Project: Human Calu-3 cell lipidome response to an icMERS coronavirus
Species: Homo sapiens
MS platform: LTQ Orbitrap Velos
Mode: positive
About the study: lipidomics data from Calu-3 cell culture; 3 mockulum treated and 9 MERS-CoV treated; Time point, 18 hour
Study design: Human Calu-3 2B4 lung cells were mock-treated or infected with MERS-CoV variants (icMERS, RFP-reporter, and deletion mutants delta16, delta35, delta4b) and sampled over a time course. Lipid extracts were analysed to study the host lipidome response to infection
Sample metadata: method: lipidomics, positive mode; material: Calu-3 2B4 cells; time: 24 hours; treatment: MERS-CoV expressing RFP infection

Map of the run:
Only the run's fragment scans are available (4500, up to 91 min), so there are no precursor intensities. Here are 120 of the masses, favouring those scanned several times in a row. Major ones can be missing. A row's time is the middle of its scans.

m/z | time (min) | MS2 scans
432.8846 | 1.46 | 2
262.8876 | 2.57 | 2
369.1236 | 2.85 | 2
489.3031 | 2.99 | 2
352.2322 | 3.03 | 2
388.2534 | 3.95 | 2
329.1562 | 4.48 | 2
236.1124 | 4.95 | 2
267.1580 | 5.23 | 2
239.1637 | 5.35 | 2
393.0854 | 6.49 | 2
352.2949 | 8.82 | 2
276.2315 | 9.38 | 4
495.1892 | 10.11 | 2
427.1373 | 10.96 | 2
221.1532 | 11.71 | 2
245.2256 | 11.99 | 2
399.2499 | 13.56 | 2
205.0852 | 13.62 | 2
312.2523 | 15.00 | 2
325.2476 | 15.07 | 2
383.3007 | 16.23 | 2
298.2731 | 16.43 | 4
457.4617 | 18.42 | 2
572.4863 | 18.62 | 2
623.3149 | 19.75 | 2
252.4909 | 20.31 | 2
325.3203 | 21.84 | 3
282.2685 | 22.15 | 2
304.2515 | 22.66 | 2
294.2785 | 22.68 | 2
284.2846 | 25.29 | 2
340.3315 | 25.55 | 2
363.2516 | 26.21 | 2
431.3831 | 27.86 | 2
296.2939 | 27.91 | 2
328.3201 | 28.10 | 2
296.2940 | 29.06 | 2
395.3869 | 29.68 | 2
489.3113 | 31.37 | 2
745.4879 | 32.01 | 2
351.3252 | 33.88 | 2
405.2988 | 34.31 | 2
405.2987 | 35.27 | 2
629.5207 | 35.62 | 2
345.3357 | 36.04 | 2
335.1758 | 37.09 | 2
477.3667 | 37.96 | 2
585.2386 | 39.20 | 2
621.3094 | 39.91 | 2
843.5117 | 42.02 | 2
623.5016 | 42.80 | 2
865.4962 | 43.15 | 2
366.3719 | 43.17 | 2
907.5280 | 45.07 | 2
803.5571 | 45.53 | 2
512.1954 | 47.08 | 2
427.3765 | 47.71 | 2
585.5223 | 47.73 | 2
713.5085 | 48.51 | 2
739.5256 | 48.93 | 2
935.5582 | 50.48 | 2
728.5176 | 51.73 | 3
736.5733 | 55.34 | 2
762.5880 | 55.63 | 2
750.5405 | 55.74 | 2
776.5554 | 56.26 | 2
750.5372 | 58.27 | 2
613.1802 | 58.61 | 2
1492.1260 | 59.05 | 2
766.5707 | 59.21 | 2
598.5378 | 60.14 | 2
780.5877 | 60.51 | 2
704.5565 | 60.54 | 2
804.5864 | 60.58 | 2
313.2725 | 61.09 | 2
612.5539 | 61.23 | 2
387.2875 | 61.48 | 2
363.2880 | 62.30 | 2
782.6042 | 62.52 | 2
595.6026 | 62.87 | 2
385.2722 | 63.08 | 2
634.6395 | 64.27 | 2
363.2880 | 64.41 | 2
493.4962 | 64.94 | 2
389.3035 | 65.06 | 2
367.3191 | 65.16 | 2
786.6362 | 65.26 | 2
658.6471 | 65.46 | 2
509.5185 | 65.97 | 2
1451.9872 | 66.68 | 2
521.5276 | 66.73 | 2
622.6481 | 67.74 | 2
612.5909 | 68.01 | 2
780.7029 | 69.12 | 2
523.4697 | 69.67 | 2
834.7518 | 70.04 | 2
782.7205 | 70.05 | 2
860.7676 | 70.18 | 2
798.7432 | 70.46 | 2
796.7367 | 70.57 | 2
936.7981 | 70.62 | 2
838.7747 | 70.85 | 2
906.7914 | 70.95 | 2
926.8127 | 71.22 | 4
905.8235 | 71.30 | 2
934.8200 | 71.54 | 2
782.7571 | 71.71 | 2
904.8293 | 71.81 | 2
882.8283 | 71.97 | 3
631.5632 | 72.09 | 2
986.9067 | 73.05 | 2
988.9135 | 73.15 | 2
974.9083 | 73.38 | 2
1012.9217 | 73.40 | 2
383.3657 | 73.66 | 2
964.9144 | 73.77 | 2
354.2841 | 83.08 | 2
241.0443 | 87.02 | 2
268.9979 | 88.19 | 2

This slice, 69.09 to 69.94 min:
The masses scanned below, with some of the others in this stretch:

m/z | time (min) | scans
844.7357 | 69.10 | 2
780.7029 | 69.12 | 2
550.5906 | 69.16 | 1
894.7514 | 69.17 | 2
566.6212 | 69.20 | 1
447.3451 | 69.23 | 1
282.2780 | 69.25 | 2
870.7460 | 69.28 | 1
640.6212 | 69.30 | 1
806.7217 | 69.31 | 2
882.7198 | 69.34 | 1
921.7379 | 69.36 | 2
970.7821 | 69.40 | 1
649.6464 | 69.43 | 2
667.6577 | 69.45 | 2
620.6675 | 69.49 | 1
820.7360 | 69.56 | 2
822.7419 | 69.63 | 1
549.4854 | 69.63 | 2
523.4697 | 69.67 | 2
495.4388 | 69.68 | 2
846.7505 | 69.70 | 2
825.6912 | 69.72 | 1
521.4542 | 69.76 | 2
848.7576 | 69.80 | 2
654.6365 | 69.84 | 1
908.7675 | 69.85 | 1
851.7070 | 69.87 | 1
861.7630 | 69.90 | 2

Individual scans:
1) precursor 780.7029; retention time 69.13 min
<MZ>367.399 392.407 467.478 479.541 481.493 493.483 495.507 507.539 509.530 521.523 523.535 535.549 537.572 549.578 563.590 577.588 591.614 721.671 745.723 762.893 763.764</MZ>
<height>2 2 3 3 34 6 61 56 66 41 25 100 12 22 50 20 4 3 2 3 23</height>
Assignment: Best ion formula, uncertain: C48H94NO6+. This scan alone may not settle the call.

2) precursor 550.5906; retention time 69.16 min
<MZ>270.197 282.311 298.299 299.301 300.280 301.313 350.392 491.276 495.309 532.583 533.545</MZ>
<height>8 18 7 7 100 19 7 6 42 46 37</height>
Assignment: Best ion formula, uncertain: C37H76NO+.

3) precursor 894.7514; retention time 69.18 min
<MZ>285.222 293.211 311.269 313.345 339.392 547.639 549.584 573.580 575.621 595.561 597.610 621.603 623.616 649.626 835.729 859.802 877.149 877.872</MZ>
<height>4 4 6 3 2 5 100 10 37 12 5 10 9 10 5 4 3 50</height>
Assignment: Best ion formula, uncertain: C57H100NO6+. Confidence 0.80.
Peak assignments:
649.626: C46H81O+

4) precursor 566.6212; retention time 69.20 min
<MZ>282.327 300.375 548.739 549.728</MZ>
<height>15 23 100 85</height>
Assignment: Likely inorganic or metal-containing ion. Confidence 0.80.

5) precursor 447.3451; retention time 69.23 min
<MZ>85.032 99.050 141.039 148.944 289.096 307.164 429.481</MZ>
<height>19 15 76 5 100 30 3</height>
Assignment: Best ion formula, uncertain: C28H47O4+. This scan alone may not settle the call. Much of the strong signal is not assigned to this ion.

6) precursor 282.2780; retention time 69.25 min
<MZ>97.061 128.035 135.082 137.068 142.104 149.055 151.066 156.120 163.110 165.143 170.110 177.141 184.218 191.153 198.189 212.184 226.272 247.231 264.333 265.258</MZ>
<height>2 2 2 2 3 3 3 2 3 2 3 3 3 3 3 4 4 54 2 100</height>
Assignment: Best ion formula, uncertain: C18H36NO+. Much of the strong signal is not assigned to this ion.

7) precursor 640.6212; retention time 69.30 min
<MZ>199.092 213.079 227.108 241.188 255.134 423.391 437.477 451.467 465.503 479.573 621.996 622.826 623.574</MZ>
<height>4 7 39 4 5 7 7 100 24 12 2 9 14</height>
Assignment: Best ion formula, uncertain: C40H82NO4+. This scan alone may not settle the call. Much of the strong signal is not assigned to this ion.

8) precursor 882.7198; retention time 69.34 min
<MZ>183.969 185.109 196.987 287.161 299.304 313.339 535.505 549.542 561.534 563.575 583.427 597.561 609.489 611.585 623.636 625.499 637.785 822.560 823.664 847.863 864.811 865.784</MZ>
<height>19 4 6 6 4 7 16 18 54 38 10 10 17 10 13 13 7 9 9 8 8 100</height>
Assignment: Best ion formula, uncertain: C52H99NO7P+. The selected precursor is its M+2 isotope peak.

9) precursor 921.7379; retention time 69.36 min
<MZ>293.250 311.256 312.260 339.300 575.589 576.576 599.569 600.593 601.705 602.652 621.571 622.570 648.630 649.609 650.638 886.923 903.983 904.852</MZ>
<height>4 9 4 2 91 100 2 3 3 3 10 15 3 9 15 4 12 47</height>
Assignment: Best ion formula, uncertain: C54H102N2O7P+. This ion alone may not settle the call.

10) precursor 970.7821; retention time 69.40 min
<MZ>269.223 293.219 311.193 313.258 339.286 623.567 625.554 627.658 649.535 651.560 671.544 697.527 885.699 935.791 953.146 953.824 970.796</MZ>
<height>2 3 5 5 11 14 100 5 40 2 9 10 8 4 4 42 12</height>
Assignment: Best ion formula, uncertain: C63H104NO6+.
Peak assignments:
625.554: C42H73O3+
649.535: C47H69O+
697.527: C43H71NO6+•

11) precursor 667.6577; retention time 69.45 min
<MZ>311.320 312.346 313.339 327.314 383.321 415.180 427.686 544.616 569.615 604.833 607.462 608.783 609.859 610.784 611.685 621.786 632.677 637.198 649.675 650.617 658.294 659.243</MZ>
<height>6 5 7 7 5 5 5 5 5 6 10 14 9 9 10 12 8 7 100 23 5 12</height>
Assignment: Best ion formula, uncertain: C43H87O4+. This scan alone may not settle the call.

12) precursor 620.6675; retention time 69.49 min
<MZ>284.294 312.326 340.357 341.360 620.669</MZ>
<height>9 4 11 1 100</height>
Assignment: Best ion formula, uncertain: C42H86NO+. Confidence 0.67.
Peak assignments:
284.294: C18H38NO+
312.326: C20H42NO+
340.357: C22H46NO+
620.669: C42H86NO+ precursor

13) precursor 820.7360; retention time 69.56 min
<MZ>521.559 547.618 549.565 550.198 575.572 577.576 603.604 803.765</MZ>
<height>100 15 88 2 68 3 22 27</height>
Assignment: Ion formula C51H98NO6+; adduct and structure open. This scan alone may not settle the call.

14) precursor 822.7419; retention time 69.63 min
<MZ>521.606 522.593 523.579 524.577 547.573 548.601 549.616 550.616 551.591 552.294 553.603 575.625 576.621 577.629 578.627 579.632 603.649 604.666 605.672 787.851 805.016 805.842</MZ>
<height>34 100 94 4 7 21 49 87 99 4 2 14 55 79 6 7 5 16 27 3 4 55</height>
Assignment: Best ion formula, uncertain: C51H98NO6+. The selected precursor is its M+2 isotope peak.

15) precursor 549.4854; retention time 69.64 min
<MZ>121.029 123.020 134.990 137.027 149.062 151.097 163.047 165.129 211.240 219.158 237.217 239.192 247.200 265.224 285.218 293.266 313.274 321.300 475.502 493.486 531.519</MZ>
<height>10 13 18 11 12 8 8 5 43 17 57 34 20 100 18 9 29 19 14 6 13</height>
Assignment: Ion formula C35H65O4+; adduct and structure open. This scan alone may not settle the call.

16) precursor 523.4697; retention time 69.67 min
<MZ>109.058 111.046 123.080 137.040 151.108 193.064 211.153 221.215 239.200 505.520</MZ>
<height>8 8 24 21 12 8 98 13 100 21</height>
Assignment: Ion formula C33H63O4+; adduct and structure open. This scan alone may not settle the call.

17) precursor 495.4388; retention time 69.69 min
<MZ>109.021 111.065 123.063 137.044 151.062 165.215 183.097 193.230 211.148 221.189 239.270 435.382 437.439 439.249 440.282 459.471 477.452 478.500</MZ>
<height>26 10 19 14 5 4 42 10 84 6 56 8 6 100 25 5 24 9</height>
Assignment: Ion formula C31H59O4+; adduct and structure open. This scan alone may not settle the call.

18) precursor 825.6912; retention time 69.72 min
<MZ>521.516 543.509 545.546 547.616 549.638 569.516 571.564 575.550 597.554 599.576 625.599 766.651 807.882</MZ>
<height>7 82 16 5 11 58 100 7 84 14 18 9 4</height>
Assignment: Likely formula C51H94O6 ([M+Na]+, ion C51H94NaO6+). Confidence 0.83. Likely class: Glycerolipids. This scan alone may not settle the call.
Peak assignments:
543.509: C35H68NaO2+
547.616: C39H79+
571.564: C36H75O4+
597.554: C39H74NaO2+
599.576: C41H75O2+

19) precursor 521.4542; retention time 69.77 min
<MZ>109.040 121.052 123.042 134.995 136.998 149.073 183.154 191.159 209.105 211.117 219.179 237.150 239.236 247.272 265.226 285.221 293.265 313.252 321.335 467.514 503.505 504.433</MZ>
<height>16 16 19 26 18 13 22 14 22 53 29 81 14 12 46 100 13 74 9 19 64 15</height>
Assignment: Ion formula C33H61O4+; adduct and structure open. This scan alone may not settle the call.

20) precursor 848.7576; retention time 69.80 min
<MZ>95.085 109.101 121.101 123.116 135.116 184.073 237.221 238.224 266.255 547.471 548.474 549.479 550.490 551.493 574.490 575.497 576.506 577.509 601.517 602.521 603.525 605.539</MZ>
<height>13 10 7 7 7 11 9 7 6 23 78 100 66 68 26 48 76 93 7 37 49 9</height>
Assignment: Ion formula C53H100NO6+; adduct and structure open. The selected precursor is its M+2 isotope peak.

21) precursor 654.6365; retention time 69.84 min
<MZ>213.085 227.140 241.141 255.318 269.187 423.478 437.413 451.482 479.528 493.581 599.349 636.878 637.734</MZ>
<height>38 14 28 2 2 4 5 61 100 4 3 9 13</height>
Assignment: Best ion formula, uncertain: C41H84NO4+. This scan alone may not settle the call.

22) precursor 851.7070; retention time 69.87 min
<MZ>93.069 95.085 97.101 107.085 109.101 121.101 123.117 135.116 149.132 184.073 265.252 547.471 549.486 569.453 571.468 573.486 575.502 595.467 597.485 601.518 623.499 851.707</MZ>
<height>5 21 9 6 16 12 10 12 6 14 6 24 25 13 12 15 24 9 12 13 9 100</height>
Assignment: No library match. Formula: undetermined. Fragments with one fitting formula: 149.132 C11H17+, 135.116 C10H15+, 123.117 C9H15+, 121.101 C9H13+, 109.101 C8H13+, 107.085 C8H11+, 97.101 C7H13+, 95.085 C7H11+, 93.069 C7H9+.

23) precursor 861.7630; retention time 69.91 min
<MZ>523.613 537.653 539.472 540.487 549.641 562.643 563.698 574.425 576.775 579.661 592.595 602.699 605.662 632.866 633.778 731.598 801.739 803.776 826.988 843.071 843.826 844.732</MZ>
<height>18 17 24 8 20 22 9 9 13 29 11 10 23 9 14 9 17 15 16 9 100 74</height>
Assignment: Best ion formula, uncertain: C53H101N2O6+. This ion alone may not settle the call.

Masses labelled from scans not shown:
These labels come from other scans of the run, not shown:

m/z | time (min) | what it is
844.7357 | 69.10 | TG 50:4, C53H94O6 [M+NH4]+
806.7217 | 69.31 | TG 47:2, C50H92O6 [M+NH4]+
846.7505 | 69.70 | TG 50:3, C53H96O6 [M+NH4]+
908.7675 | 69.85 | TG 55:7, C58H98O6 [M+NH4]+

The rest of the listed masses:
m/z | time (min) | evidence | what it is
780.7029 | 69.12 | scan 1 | tentatively C48H94NO6+
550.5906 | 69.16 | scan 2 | tentatively C37H76NO+
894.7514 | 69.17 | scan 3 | tentatively C57H100NO6+
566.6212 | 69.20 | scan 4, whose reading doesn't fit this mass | unassigned
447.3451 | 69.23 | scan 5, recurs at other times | tentatively C28H47O4+ (the spectrum may be mixed) (perhaps background, or a peak's tail)
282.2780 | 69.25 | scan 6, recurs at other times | tentatively C18H36NO+ (the spectrum may be mixed) (perhaps background, or a peak's tail)
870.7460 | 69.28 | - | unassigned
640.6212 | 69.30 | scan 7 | tentatively C40H82NO4+ (the spectrum may be mixed)
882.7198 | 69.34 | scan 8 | perhaps an isotope peak of C52H99NO7P+
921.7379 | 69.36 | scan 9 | tentatively C54H102N2O7P+
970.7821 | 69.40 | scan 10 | tentatively C63H104NO6+
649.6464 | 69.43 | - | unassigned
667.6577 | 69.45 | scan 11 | tentatively C43H87O4+
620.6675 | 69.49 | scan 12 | tentatively C42H86NO+
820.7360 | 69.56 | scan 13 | probably C51H98NO6+
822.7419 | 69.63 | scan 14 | perhaps an isotope peak of C51H98NO6+
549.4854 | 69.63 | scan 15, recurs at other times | probably C35H65O4+ (perhaps background, or a peak's tail)
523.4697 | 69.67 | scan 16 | probably C33H63O4+
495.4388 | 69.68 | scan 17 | probably C31H59O4+
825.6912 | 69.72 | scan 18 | probably C51H94O6 [M+Na]+
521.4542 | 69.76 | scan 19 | probably C33H61O4+
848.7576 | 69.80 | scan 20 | perhaps an isotope peak of C53H100NO6+
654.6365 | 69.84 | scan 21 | tentatively C41H84NO4+
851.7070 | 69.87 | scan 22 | unassigned
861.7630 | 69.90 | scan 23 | tentatively C53H101N2O6+